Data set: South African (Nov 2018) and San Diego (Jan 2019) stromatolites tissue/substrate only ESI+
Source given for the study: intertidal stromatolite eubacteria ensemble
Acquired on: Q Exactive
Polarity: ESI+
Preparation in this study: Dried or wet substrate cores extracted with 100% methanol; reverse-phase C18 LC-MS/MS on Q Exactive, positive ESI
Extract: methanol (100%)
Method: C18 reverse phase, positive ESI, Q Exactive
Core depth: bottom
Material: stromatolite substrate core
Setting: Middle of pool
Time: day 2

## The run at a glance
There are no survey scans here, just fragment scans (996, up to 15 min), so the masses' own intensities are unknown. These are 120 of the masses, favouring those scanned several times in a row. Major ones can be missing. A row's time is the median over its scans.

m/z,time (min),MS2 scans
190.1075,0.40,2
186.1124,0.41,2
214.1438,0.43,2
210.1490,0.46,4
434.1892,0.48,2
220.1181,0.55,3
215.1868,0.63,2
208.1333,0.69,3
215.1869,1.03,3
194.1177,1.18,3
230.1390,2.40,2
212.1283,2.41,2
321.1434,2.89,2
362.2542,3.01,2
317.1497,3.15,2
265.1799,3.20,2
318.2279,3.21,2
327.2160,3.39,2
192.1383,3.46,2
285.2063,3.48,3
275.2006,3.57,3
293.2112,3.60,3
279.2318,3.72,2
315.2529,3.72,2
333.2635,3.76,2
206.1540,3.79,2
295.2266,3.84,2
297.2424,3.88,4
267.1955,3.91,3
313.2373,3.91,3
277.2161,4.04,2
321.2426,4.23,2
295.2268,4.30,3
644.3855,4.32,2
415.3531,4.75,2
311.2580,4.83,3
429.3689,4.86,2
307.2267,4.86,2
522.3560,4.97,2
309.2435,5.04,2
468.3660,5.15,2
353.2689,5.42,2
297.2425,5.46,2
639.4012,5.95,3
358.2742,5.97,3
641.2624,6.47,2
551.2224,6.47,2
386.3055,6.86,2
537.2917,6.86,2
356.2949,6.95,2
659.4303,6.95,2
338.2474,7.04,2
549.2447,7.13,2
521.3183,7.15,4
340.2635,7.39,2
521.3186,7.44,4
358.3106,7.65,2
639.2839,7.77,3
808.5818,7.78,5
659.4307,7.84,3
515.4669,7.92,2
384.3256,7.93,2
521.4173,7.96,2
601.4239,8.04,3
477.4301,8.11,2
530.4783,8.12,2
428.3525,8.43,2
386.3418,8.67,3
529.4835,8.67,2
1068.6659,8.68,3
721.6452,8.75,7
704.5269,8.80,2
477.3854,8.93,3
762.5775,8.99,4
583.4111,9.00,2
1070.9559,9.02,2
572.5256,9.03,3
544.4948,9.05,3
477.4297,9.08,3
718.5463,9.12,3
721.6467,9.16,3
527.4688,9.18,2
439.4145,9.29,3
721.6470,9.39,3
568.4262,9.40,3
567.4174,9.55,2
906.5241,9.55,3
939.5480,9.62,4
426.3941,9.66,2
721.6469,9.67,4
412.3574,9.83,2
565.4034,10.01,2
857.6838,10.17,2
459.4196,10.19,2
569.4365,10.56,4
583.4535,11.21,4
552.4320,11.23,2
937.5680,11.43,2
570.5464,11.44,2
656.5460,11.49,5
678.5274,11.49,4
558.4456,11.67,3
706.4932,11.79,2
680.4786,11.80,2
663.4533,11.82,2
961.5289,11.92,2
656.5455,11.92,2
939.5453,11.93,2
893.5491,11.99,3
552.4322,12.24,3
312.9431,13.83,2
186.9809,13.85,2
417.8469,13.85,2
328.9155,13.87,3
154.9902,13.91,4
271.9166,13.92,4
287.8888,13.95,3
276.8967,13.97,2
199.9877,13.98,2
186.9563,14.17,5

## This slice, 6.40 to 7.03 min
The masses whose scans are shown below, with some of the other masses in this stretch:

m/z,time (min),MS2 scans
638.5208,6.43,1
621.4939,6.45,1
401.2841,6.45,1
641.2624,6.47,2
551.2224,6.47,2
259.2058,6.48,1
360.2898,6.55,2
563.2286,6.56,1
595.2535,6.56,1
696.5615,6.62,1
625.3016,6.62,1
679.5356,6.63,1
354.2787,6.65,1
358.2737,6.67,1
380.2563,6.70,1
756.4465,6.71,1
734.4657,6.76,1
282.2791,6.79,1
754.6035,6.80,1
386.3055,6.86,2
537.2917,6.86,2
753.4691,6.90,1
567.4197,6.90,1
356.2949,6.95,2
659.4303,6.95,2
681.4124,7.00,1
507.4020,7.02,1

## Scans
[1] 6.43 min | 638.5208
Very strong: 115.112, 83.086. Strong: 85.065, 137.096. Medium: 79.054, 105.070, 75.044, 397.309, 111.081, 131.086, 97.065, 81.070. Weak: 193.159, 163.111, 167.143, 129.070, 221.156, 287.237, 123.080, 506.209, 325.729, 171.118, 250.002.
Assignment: Best ion formula, uncertain: C34H72NO9+.
Peaks:
  m/z 75.044 C3H7O2+
  m/z 79.054 C6H7+
  m/z 81.070 C6H9+
  m/z 83.086 C6H11+
  m/z 85.065 C5H9O+
  m/z 97.065 C6H9O+
  m/z 105.070 C8H9+
  m/z 111.081 C7H11O+
  m/z 115.112 C7H15O+
  m/z 123.080 C8H11O+
  m/z 129.070 C10H9+
  m/z 131.086 C10H11+
  m/z 137.096 C9H13O+
  m/z 163.111 C11H15O+
  m/z 167.143 C11H19O+
  m/z 171.118 C13H15+
  m/z 193.159 C13H21O+
  m/z 287.237 C20H31O+

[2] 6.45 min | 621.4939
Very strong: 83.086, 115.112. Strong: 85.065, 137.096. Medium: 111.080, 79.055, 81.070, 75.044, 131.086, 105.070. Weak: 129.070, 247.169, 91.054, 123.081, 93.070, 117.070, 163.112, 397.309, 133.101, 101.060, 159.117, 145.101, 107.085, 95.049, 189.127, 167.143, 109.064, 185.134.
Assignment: Best ion formula, uncertain: C34H69O9+.
Chance of each structure for C34H68O9 [M+H]+:
  4,6,8,10,12,14,16,18,20-nonamethoxypentacos-1-ene, C=CCC(CC(CC(CC(CC(CC(CC(CC(CC(CCCCC)OC)OC)OC)OC)OC)OC)OC)OC)OC (13%)
  other (87%)
Peaks:
  m/z 75.044 C3H7O2+
  m/z 79.055 C6H7+
  m/z 81.070 C6H9+
  m/z 83.086 C6H11+
  m/z 85.065 C5H9O+
  m/z 91.054 C7H7+
  m/z 93.070 C7H9+
  m/z 95.049 C6H7O+
  m/z 101.060 C5H9O2+
  m/z 105.070 C8H9+
  m/z 107.085 C8H11+
  m/z 109.064 C7H9O+
  m/z 111.080 C7H11O+
  m/z 115.112 C7H15O+
  m/z 117.070 C9H9+
  m/z 123.081 C8H11O+
  m/z 129.070 C10H9+
  m/z 131.086 C10H11+
  m/z 133.101 C10H13+
  m/z 137.096 C9H13O+
  m/z 145.101 C11H13+
  m/z 159.117 C12H15+
  m/z 163.112 C11H15O+
  m/z 167.143 C11H19O+
  m/z 189.127 C13H17O+
  m/z 247.169 C16H23O2+

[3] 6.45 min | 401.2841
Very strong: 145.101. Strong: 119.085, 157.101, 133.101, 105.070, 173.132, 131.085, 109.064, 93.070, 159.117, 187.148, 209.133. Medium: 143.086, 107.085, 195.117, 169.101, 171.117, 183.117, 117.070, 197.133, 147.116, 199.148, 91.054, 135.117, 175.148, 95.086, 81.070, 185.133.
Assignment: Precursor ion composition C29H37O+; no structure assigned.
Peaks:
  m/z 81.070 C6H9+
  m/z 91.054 C7H7+
  m/z 93.070 C7H9+
  m/z 95.086 C7H11+
  m/z 105.070 C8H9+
  m/z 107.085 C8H11+
  m/z 109.064 C7H9O+
  m/z 117.070 C9H9+
  m/z 119.085 C9H11+
  m/z 131.085 C10H11+
  m/z 133.101 C10H13+
  m/z 135.117 C10H15+
  m/z 143.086 C11H11+
  m/z 145.101 C11H13+
  m/z 147.116 C11H15+
  m/z 157.101 C12H13+
  m/z 159.117 C12H15+
  m/z 169.101 C13H13+
  m/z 171.117 C13H15+
  m/z 173.132 C13H17+
  m/z 175.148 C13H19+
  m/z 183.117 C14H15+
  m/z 185.133 C14H17+
  m/z 187.148 C14H19+
  m/z 195.117 C15H15+
  m/z 197.133 C15H17+
  m/z 199.148 C15H19+
  m/z 209.133 C16H17+ loss of C13H20O

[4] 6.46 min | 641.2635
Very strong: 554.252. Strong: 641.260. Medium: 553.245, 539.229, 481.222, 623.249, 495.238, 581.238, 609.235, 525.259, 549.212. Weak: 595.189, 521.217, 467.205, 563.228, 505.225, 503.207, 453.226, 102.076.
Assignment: Likely formula C35H36N4O8 ([M+H]+, ion C35H37N4O8+). Likely class: Tetrapyrroles and derivatives.
Peaks:
  m/z 467.205 C27H31O7+ loss of C8H6N4O
  m/z 539.229 C31H31N4O5+ loss of C4H6O3
  m/z 549.212 C32H29N4O5+ loss of C3H8O3
  m/z 553.245 C32H33N4O5+ loss of C3H4O3
  m/z 563.228 C33H31N4O5+ loss of C2H6O3
  m/z 581.238 C33H33N4O6+ loss of C2H4O2
  m/z 609.235 C34H33N4O7+ loss of CH4O
  m/z 623.249 C35H35N4O7+ loss of H2O
  m/z 641.260 C35H37N4O8+ (precursor)

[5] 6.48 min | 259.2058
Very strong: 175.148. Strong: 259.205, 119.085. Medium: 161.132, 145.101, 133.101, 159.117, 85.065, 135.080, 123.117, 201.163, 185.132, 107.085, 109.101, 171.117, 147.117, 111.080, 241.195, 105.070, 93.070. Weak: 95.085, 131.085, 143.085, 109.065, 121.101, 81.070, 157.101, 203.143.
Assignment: The ion is C18H27O+.
Peaks:
  m/z 81.070 C6H9+ loss of C12H18O
  m/z 85.065 C5H9O+ loss of C13H18
  m/z 93.070 C7H9+ loss of C11H18O
  m/z 95.085 C7H11+ loss of C11H16O
  m/z 105.070 C8H9+ loss of C10H18O
  m/z 107.085 C8H11+ loss of C10H16O
  m/z 109.065 C7H9O+ loss of C11H18
  m/z 109.101 C8H13+ loss of C10H14O
  m/z 111.080 C7H11O+ loss of C11H16
  m/z 119.085 C9H11+ loss of C9H16O
  m/z 121.101 C9H13+ loss of C9H14O
  m/z 123.117 C9H15+ loss of C9H12O
  m/z 131.085 C10H11+ loss of C8H16O
  m/z 133.101 C10H13+ loss of C8H14O
  m/z 135.080 C9H11O+ loss of C9H16
  m/z 143.085 C11H11+ loss of C7H16O
  m/z 145.101 C11H13+ loss of C7H14O
  m/z 147.117 C11H15+ loss of C7H12O
  m/z 157.101 C12H13+ loss of C6H14O
  m/z 159.117 C12H15+ loss of C6H12O
  m/z 161.132 C12H17+ loss of C6H10O
  m/z 171.117 C13H15+ loss of C5H12O
  m/z 175.148 C13H19+ loss of C5H8O
  m/z 185.132 C14H17+ loss of C4H10O
  m/z 201.163 C15H21+ loss of C3H6O
  m/z 203.143 C14H19O+ loss of C4H8
  m/z 241.195 C18H25+ loss of H2O
  m/z 259.205 C18H27O+ (precursor)

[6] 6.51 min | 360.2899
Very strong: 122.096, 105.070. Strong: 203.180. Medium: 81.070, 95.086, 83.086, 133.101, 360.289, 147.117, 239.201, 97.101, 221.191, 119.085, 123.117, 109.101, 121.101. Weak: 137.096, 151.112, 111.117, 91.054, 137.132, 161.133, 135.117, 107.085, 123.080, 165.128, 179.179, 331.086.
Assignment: The ion is C23H38NO2+.
Peaks:
  m/z 81.070 C6H9+
  m/z 83.086 C6H11+
  m/z 91.054 C7H7+
  m/z 95.086 C7H11+
  m/z 97.101 C7H13+
  m/z 105.070 C8H9+
  m/z 107.085 C8H11+
  m/z 109.101 C8H13+
  m/z 111.117 C8H15+
  m/z 119.085 C9H11+
  m/z 121.101 C9H13+
  m/z 122.096 C8H12N+
  m/z 123.080 C8H11O+
  m/z 123.117 C9H15+
  m/z 133.101 C10H13+
  m/z 135.117 C10H15+
  m/z 137.096 C9H13O+
  m/z 137.132 C10H17+
  m/z 147.117 C11H15+
  m/z 151.112 C10H15O+
  m/z 161.133 C12H17+ loss of C11H21NO2
  m/z 165.128 C11H17O+ loss of C12H21NO
  m/z 179.179 C13H23+ loss of C10H15NO2
  m/z 203.180 C15H23+ loss of C8H15NO2
  m/z 239.201 C15H27O2+ loss of C8H11N
  m/z 360.289 C23H38NO2+ (precursor)

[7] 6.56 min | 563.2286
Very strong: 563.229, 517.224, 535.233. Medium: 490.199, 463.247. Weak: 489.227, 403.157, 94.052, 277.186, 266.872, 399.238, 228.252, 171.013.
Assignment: Neutral losses: CO to 535.233, CH2O2 to 517.224.

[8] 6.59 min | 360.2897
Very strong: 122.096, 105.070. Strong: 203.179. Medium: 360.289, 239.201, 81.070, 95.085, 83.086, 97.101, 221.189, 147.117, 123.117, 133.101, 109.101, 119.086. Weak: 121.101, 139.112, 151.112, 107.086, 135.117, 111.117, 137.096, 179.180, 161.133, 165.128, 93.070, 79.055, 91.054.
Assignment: The ion is C23H38NO2+.
Peaks:
  m/z 79.055 C6H7+
  m/z 81.070 C6H9+
  m/z 83.086 C6H11+
  m/z 91.054 C7H7+
  m/z 93.070 C7H9+
  m/z 95.085 C7H11+
  m/z 97.101 C7H13+
  m/z 105.070 C8H9+
  m/z 107.086 C8H11+
  m/z 109.101 C8H13+
  m/z 111.117 C8H15+
  m/z 119.086 C9H11+
  m/z 121.101 C9H13+
  m/z 122.096 C8H12N+
  m/z 123.117 C9H15+
  m/z 133.101 C10H13+
  m/z 135.117 C10H15+
  m/z 137.096 C9H13O+
  m/z 139.112 C9H15O+
  m/z 147.117 C11H15+
  m/z 151.112 C10H15O+
  m/z 161.133 C12H17+ loss of C11H21NO2
  m/z 165.128 C11H17O+ loss of C12H21NO
  m/z 179.180 C13H23+ loss of C10H15NO2
  m/z 203.179 C15H23+ loss of C8H15NO2
  m/z 221.189 C15H25O+ loss of C8H13NO
  m/z 239.201 C15H27O2+ loss of C8H11N
  m/z 360.289 C23H38NO2+ (precursor)

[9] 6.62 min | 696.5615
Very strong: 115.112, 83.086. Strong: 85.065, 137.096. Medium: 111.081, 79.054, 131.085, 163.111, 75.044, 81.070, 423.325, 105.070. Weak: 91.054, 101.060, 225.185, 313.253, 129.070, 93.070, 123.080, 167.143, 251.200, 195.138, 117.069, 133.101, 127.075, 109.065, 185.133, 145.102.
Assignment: Likely formula C37H74O10 ([M+NH4]+, ion C37H78NO10+).
Chance of each structure for C37H74O10 [M+NH4]+:
  4,6,8,10,12,14,16,18,20,22-decamethoxyheptacos-1-ene, C=CCC(CC(CC(CC(CC(CC(CC(CC(CC(CC(CCCCC)OC)OC)OC)OC)OC)OC)OC)OC)OC)OC (35%)
  other (65%)
Peaks:
  m/z 75.044 C3H7O2+
  m/z 79.054 C6H7+
  m/z 81.070 C6H9+
  m/z 83.086 C6H11+
  m/z 85.065 C5H9O+
  m/z 91.054 C7H7+
  m/z 93.070 C7H9+
  m/z 101.060 C5H9O2+
  m/z 105.070 C8H9+
  m/z 109.065 C7H9O+
  m/z 111.081 C7H11O+
  m/z 115.112 C7H15O+
  m/z 117.069 C9H9+
  m/z 123.080 C8H11O+
  m/z 127.075 C7H11O2+
  m/z 129.070 C10H9+
  m/z 131.085 C10H11+
  m/z 133.101 C10H13+
  m/z 137.096 C9H13O+
  m/z 145.102 C11H13+
  m/z 163.111 C11H15O+
  m/z 167.143 C11H19O+
  m/z 185.133 C14H17+
  m/z 195.138 C12H19O2+
  m/z 225.185 C14H25O2+
  m/z 251.200 C16H27O2+
  m/z 313.253 C22H33O+

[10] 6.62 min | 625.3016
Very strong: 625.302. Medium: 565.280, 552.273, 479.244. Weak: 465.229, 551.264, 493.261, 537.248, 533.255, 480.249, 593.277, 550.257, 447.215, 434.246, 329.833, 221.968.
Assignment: Likely formula C36H40N4O6 ([M+H]+, ion C36H41N4O6+).
Chance of each structure for C36H40N4O6 [M+H]+:
  COC(=O)CCC1=C(C)c2cc3[nH]c(cc3C)cc3[nH]c(cc4nc(cc1n2)C(CCC(=O)OC)=C4C)c(CCC(=O)OC)c3C (10%)
  COC(=O)CCC1=C(C)c2cc3[nH]c(cc4[nH]c(cc5nc(cc1n2)C(CCC(=O)OC)=C5C)c(=C(C)O)c4C)c(=C(C)O)c3C (3%)
  other (87%)
Peaks:
  m/z 465.229 C29H29N4O2+ loss of C7H12O4
  m/z 479.244 C30H31N4O2+ loss of C6H10O4
  m/z 533.255 C33H33N4O3+ loss of C3H8O3
  m/z 537.248 C32H33N4O4+ loss of C4H8O2
  m/z 551.264 C33H35N4O4+ loss of C3H6O2
  m/z 565.280 C34H37N4O4+ loss of C2H4O2
  m/z 593.277 C35H37N4O5+ loss of CH4O
  m/z 625.302 C36H41N4O6+ (precursor)

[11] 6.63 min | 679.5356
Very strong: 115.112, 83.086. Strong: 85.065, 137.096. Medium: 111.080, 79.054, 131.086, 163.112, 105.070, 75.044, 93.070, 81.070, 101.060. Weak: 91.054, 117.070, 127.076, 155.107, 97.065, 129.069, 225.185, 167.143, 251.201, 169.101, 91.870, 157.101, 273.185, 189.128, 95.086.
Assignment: Appears at about the same time as scan 9, and the two masses fit one molecule, C37H74O10, as [M+NH4]+ there and [M+H]+ here. So this ion is probably C37H75O10+.
Chance of each structure for C37H74O10 [M+H]+:
  4,6,8,10,12,14,16,18,20,22-decamethoxyheptacos-1-ene, C=CCC(CC(CC(CC(CC(CC(CC(CC(CC(CC(CCCCC)OC)OC)OC)OC)OC)OC)OC)OC)OC)OC (44%)
  other (56%)
Peaks:
  m/z 75.044 C3H7O2+
  m/z 79.054 C6H7+
  m/z 81.070 C6H9+
  m/z 83.086 C6H11+
  m/z 85.065 C5H9O+
  m/z 91.054 C7H7+
  m/z 93.070 C7H9+
  m/z 95.086 C7H11+
  m/z 97.065 C6H9O+
  m/z 101.060 C5H9O2+
  m/z 105.070 C8H9+
  m/z 111.080 C7H11O+
  m/z 115.112 C7H15O+
  m/z 117.070 C9H9+
  m/z 127.076 C7H11O2+
  m/z 129.069 C10H9+
  m/z 131.086 C10H11+
  m/z 137.096 C9H13O+
  m/z 155.107 C9H15O2+
  m/z 157.101 C12H13+
  m/z 163.112 C11H15O+
  m/z 167.143 C11H19O+
  m/z 169.101 C13H13+
  m/z 189.128 C13H17O+
  m/z 225.185 C14H25O2+
  m/z 251.201 C16H27O2+
  m/z 273.185 C18H25O2+

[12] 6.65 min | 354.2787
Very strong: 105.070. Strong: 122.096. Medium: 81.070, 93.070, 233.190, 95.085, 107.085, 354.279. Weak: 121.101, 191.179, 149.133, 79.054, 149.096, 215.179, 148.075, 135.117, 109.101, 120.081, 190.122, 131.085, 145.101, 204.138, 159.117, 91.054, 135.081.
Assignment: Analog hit: FA 20:4 amide of phenethylamine | [M+H]+ | delta -54.0470 | -C4H6. (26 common, 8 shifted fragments) Formula C24H35NO, [M+H]+.
Peaks:
  m/z 79.054 C6H7+
  m/z 81.070 C6H9+
  m/z 91.054 C7H7+
  m/z 93.070 C7H9+
  m/z 95.085 C7H11+
  m/z 105.070 C8H9+
  m/z 107.085 C8H11+
  m/z 109.101 C8H13+
  m/z 120.081 C8H10N+
  m/z 121.101 C9H13+
  m/z 122.096 C8H12N+
  m/z 131.085 C10H11+
  m/z 135.081 C9H11O+
  m/z 135.117 C10H15+
  m/z 145.101 C11H13+
  m/z 148.075 C9H10NO+
  m/z 149.096 C10H13O+
  m/z 149.133 C11H17+
  m/z 159.117 C12H15+ loss of C12H21NO
  m/z 190.122 C12H16NO+ loss of C12H20
  m/z 191.179 C14H23+ loss of C10H13NO
  m/z 204.138 C13H18NO+ loss of C11H18
  m/z 215.179 C16H23+ loss of C8H13NO
  m/z 233.190 C16H25O+ loss of C8H11N
  m/z 354.279 C24H36NO+ (precursor)

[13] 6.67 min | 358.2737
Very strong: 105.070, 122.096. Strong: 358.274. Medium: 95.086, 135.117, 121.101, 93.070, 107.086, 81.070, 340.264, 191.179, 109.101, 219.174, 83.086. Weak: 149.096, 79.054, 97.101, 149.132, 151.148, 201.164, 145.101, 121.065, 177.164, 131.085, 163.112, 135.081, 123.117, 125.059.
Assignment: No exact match. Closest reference: FA 16:2 amide of phenethylamine ([M+H]+ 356.2948), shifted by +1.9793 (+O -CH2). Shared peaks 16, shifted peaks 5. Likely C23H35NO2, observed as [M+H]+. The formula is firmer than the structure.
Peaks:
  m/z 79.054 C6H7+
  m/z 81.070 C6H9+
  m/z 83.086 C6H11+
  m/z 93.070 C7H9+
  m/z 95.086 C7H11+
  m/z 97.101 C7H13+
  m/z 105.070 C8H9+
  m/z 107.086 C8H11+
  m/z 109.101 C8H13+
  m/z 121.065 C8H9O+
  m/z 121.101 C9H13+
  m/z 122.096 C8H12N+
  m/z 123.117 C9H15+
  m/z 135.081 C9H11O+
  m/z 135.117 C10H15+
  m/z 149.096 C10H13O+
  m/z 151.148 C11H19+
  m/z 163.112 C11H15O+ loss of C12H21NO
  m/z 219.174 C15H23O+ loss of C8H13NO
  m/z 358.274 C23H36NO2+ (precursor)

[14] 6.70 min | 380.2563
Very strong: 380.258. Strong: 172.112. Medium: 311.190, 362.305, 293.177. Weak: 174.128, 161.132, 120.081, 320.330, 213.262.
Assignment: Appears at about the same time as scan 13, and the two masses fit one molecule, C23H35NO2, as [M+H]+ there and [M+Na]+ here. So this ion is probably C23H35NNaO2+.

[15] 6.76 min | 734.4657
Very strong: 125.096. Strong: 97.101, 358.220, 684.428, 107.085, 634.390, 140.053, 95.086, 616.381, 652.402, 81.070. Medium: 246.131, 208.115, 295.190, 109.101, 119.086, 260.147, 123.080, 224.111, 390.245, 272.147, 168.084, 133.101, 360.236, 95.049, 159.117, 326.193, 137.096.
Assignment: Small ions: 159.117 C12H15+, 137.096 C9H13O+, 133.101 C10H13+, 125.096 C8H13O+, 123.080 C8H11O+, 119.086 C9H11+, 109.101 C8H13+, 107.085 C8H11+, 97.101 C7H13+, 95.086 C7H11+, 95.049 C6H7O+, 81.070 C6H9+.

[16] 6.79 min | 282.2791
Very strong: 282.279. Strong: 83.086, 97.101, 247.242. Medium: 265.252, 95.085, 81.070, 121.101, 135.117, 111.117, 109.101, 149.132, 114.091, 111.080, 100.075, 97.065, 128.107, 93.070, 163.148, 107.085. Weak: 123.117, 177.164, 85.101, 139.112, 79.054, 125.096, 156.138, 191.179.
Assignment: C18H35NO, seen as [M+H]+: FA 18:1 amide.
Peaks:
  m/z 81.070 C6H9+
  m/z 83.086 C6H11+ loss of C12H25NO
  m/z 85.101 C6H13+ loss of C12H23NO
  m/z 93.070 C7H9+
  m/z 95.085 C7H11+ loss of C11H25NO
  m/z 97.065 C6H9O+ loss of C12H27N
  m/z 97.101 C7H13+ loss of C11H23NO
  m/z 100.075 C5H10NO+ loss of C13H26
  m/z 107.085 C8H11+
  m/z 109.101 C8H13+ loss of C10H23NO
  m/z 111.080 C7H11O+ loss of C11H25N
  m/z 111.117 C8H15+ loss of C10H21NO
  m/z 114.091 C6H12NO+ loss of C12H24
  m/z 121.101 C9H13+
  m/z 123.117 C9H15+ loss of C9H21NO
  m/z 125.096 C8H13O+ loss of C10H23N
  m/z 128.107 C7H14NO+ loss of C11H22
  m/z 135.117 C10H15+
  m/z 139.112 C9H15O+ loss of C9H21N
  m/z 149.132 C11H17+
  m/z 156.138 C9H18NO+ loss of C9H18
  m/z 247.242 C18H31+ loss of H2O + NH3
  m/z 265.252 C18H33O+ loss of NH3
  m/z 282.279 C18H36NO+ (precursor)

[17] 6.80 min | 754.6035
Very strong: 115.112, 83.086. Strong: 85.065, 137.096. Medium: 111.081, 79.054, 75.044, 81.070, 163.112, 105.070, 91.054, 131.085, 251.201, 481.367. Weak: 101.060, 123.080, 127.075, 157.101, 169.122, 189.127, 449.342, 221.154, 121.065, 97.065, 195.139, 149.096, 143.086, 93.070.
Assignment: Formula candidates: C40H84NO11+ 0.82. Under C40H84NO11+: assigned product ions: 251.201 C16H27O2+, 221.154 C14H21O2+, 195.139 C12H19O2+, 189.127 C13H17O+, 169.122 C10H17O2+, 163.112 C11H15O+, 157.101 C12H13+, 149.096 C10H13O+, 143.086 C11H11+, 137.096 C9H13O+, 131.085 C10H11+, 127.075 C7H11O2+, 123.080 C8H11O+, 121.065 C8H9O+, 115.112 C7H15O+, 111.081 C7H11O+, 105.070 C8H9+, 101.060 C5H9O2+, 97.065 C6H9O+, 93.070 C7H9+, 91.054 C7H7+, 85.065 C5H9O+, 83.086 C6H11+, 81.070 C6H9+, 79.054 C6H7+, 75.044 C3H7O2+.

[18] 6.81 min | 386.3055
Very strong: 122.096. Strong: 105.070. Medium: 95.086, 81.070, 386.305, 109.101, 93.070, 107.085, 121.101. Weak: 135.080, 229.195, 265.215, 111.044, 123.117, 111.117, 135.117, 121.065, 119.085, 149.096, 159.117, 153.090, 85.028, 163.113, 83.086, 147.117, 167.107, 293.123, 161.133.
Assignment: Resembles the [M+H]+ spectrum of FA 18:2 amide of phenethylamine (m/z 384.3261); the precursor differs by +O -CH2. (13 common, 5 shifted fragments) That gives C25H39NO2 ([M+H]+). The link is tentative.
Peaks:
  m/z 81.070 C6H9+
  m/z 83.086 C6H11+
  m/z 93.070 C7H9+
  m/z 95.086 C7H11+
  m/z 105.070 C8H9+
  m/z 107.085 C8H11+
  m/z 109.101 C8H13+
  m/z 111.117 C8H15+
  m/z 119.085 C9H11+
  m/z 121.065 C8H9O+
  m/z 121.101 C9H13+
  m/z 122.096 C8H12N+
  m/z 123.117 C9H15+
  m/z 135.080 C9H11O+
  m/z 135.117 C10H15+
  m/z 147.117 C11H15+
  m/z 149.096 C10H13O+
  m/z 161.133 C12H17+
  m/z 386.305 C25H40NO2+ (precursor)

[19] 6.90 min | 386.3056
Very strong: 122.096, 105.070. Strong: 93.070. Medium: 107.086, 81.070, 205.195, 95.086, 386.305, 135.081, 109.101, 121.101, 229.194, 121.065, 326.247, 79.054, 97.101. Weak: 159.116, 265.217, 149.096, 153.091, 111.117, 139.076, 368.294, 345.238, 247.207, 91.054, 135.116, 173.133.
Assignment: Likely formula C25H39NO2 ([M+H]+, ion C25H40NO2+).
Peaks:
  m/z 79.054 C6H7+
  m/z 81.070 C6H9+
  m/z 91.054 C7H7+
  m/z 93.070 C7H9+
  m/z 95.086 C7H11+
  m/z 97.101 C7H13+
  m/z 105.070 C8H9+
  m/z 107.086 C8H11+
  m/z 109.101 C8H13+
  m/z 111.117 C8H15+
  m/z 121.065 C8H9O+
  m/z 121.101 C9H13+
  m/z 122.096 C8H12N+
  m/z 135.081 C9H11O+
  m/z 135.116 C10H15+
  m/z 139.076 C8H11O2+
  m/z 149.096 C10H13O+
  m/z 153.091 C9H13O2+
  m/z 159.116 C12H15+
  m/z 173.133 C13H17+
  m/z 205.195 C15H25+ loss of C10H15NO2
  m/z 229.194 C17H25+ loss of C8H15NO2
  m/z 265.217 C17H29O2+ loss of C8H11N
  m/z 326.247 C22H32NO+ loss of C3H8O
  m/z 368.294 C25H38NO+ loss of H2O
  m/z 386.305 C25H40NO2+ (precursor)

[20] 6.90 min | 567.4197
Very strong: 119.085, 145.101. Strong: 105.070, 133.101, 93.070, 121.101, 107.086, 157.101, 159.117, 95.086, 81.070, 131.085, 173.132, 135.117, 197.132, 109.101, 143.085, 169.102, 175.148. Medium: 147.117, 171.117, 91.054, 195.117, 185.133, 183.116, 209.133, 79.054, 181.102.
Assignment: The ion is C40H55O2+.
Peaks:
  m/z 79.054 C6H7+
  m/z 81.070 C6H9+
  m/z 91.054 C7H7+
  m/z 93.070 C7H9+
  m/z 95.086 C7H11+
  m/z 105.070 C8H9+
  m/z 107.086 C8H11+
  m/z 109.101 C8H13+
  m/z 119.085 C9H11+
  m/z 121.101 C9H13+
  m/z 131.085 C10H11+
  m/z 133.101 C10H13+
  m/z 135.117 C10H15+
  m/z 143.085 C11H11+
  m/z 145.101 C11H13+
  m/z 147.117 C11H15+
  m/z 157.101 C12H13+
  m/z 159.117 C12H15+
  m/z 169.102 C13H13+
  m/z 171.117 C13H15+
  m/z 173.132 C13H17+
  m/z 175.148 C13H19+
  m/z 181.102 C14H13+
  m/z 183.116 C14H15+
  m/z 185.133 C14H17+
  m/z 195.117 C15H15+
  m/z 197.132 C15H17+
  m/z 209.133 C16H17+

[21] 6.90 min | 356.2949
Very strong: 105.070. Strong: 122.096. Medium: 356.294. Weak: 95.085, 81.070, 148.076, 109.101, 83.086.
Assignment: Likely formula C24H37NO ([M+H]+, ion C24H38NO+).
Peaks:
  m/z 81.070 C6H9+
  m/z 95.085 C7H11+
  m/z 105.070 C8H9+
  m/z 122.096 C8H12N+
  m/z 148.076 C9H10NO+
  m/z 356.294 C24H38NO+ (precursor)

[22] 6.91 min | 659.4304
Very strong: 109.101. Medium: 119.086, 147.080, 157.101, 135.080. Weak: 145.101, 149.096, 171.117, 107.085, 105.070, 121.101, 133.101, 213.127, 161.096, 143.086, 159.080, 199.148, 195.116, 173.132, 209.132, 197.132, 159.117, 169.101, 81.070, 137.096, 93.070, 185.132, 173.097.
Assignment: [M+H]+, C42H58O6, CC(=O)OC1CC(C)(C)C(=C=CC(C)=CC=CC(C)=CC=CC=C(C)C=CC=C(C)C(=O)CC23OC2(C)CC(O)CC3(C)C)C(C)(O)C1, Fucoxanthin [level 2].
Peaks:
  m/z 81.070 C6H9+
  m/z 93.070 C7H9+
  m/z 105.070 C8H9+
  m/z 107.085 C8H11+
  m/z 109.101 C8H13+
  m/z 119.086 C9H11+
  m/z 121.101 C9H13+
  m/z 133.101 C10H13+
  m/z 135.080 C9H11O+
  m/z 137.096 C9H13O+
  m/z 143.086 C11H11+
  m/z 145.101 C11H13+
  m/z 147.080 C10H11O+
  m/z 149.096 C10H13O+
  m/z 157.101 C12H13+
  m/z 159.080 C11H11O+
  m/z 159.117 C12H15+
  m/z 161.096 C11H13O+
  m/z 169.101 C13H13+
  m/z 171.117 C13H15+
  m/z 173.097 C12H13O+
  m/z 173.132 C13H17+
  m/z 185.132 C14H17+
  m/z 195.116 C15H15+
  m/z 197.132 C15H17+
  m/z 199.148 C15H19+
  m/z 209.132 C16H17+
  m/z 213.127 C15H17O+

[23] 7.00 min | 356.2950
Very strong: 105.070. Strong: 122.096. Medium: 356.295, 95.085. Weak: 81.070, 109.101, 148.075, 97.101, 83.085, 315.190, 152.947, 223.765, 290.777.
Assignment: Likely formula C24H37NO ([M+H]+, ion C24H38NO+).
Peaks:
  m/z 81.070 C6H9+
  m/z 83.085 C6H11+
  m/z 95.085 C7H11+
  m/z 97.101 C7H13+
  m/z 105.070 C8H9+
  m/z 109.101 C8H13+
  m/z 122.096 C8H12N+
  m/z 148.075 C9H10NO+
  m/z 356.295 C24H38NO+ (precursor)

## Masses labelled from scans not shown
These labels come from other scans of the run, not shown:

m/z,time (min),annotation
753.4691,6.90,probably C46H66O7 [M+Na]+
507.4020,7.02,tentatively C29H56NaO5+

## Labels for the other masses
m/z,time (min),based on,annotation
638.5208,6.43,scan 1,tentatively C34H72NO9+
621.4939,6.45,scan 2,tentatively C34H69O9+
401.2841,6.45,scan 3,C29H37O+
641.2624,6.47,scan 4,probably C35H36N4O8 [M+H]+
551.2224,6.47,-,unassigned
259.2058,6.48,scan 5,C18H27O+
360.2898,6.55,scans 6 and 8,C23H38NO2+
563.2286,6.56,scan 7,unassigned
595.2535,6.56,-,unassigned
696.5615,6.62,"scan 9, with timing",probably [M+NH4]+ of the molecule that gives 679.5356 (C37H74O10)
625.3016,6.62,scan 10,probably C36H40N4O6 [M+H]+
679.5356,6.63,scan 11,probably C37H74O10 [M+H]+
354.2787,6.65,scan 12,probably C24H35NO [M+H]+
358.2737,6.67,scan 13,probably C23H35NO2 [M+H]+
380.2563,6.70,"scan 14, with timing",probably [M+Na]+ of the molecule that gives 358.2737 (C23H35NO2)
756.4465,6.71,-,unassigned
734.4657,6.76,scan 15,unassigned
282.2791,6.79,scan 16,"putatively FA 18:1 amide, C18H35NO [M+H]+, usually a lab contaminant"
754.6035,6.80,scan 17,unassigned
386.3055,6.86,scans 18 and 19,probably C25H39NO2 [M+H]+
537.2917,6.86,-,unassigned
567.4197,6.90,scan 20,C40H55O2+
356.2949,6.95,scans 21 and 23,probably C24H37NO [M+H]+
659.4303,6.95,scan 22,"putatively Fucoxanthin, C42H58O6 [M+H]+"
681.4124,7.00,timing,probably [M+Na]+ of the molecule that gives 659.4303 (putatively Fucoxanthin)

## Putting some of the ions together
- At 6.63 min, 2 masses probably come from one molecule, C37H74O10: 679.5356 [M+H]+ and 696.5615 [M+NH4]+.
- At 6.67 min, 2 masses probably come from one molecule, C23H35NO2: 358.2737 [M+H]+ and 380.2563 [M+Na]+.
- At 6.95 min, 2 masses probably come from one molecule, putatively Fucoxanthin (C42H58O6): 659.4303 [M+H]+ and 681.4124 [M+Na]+.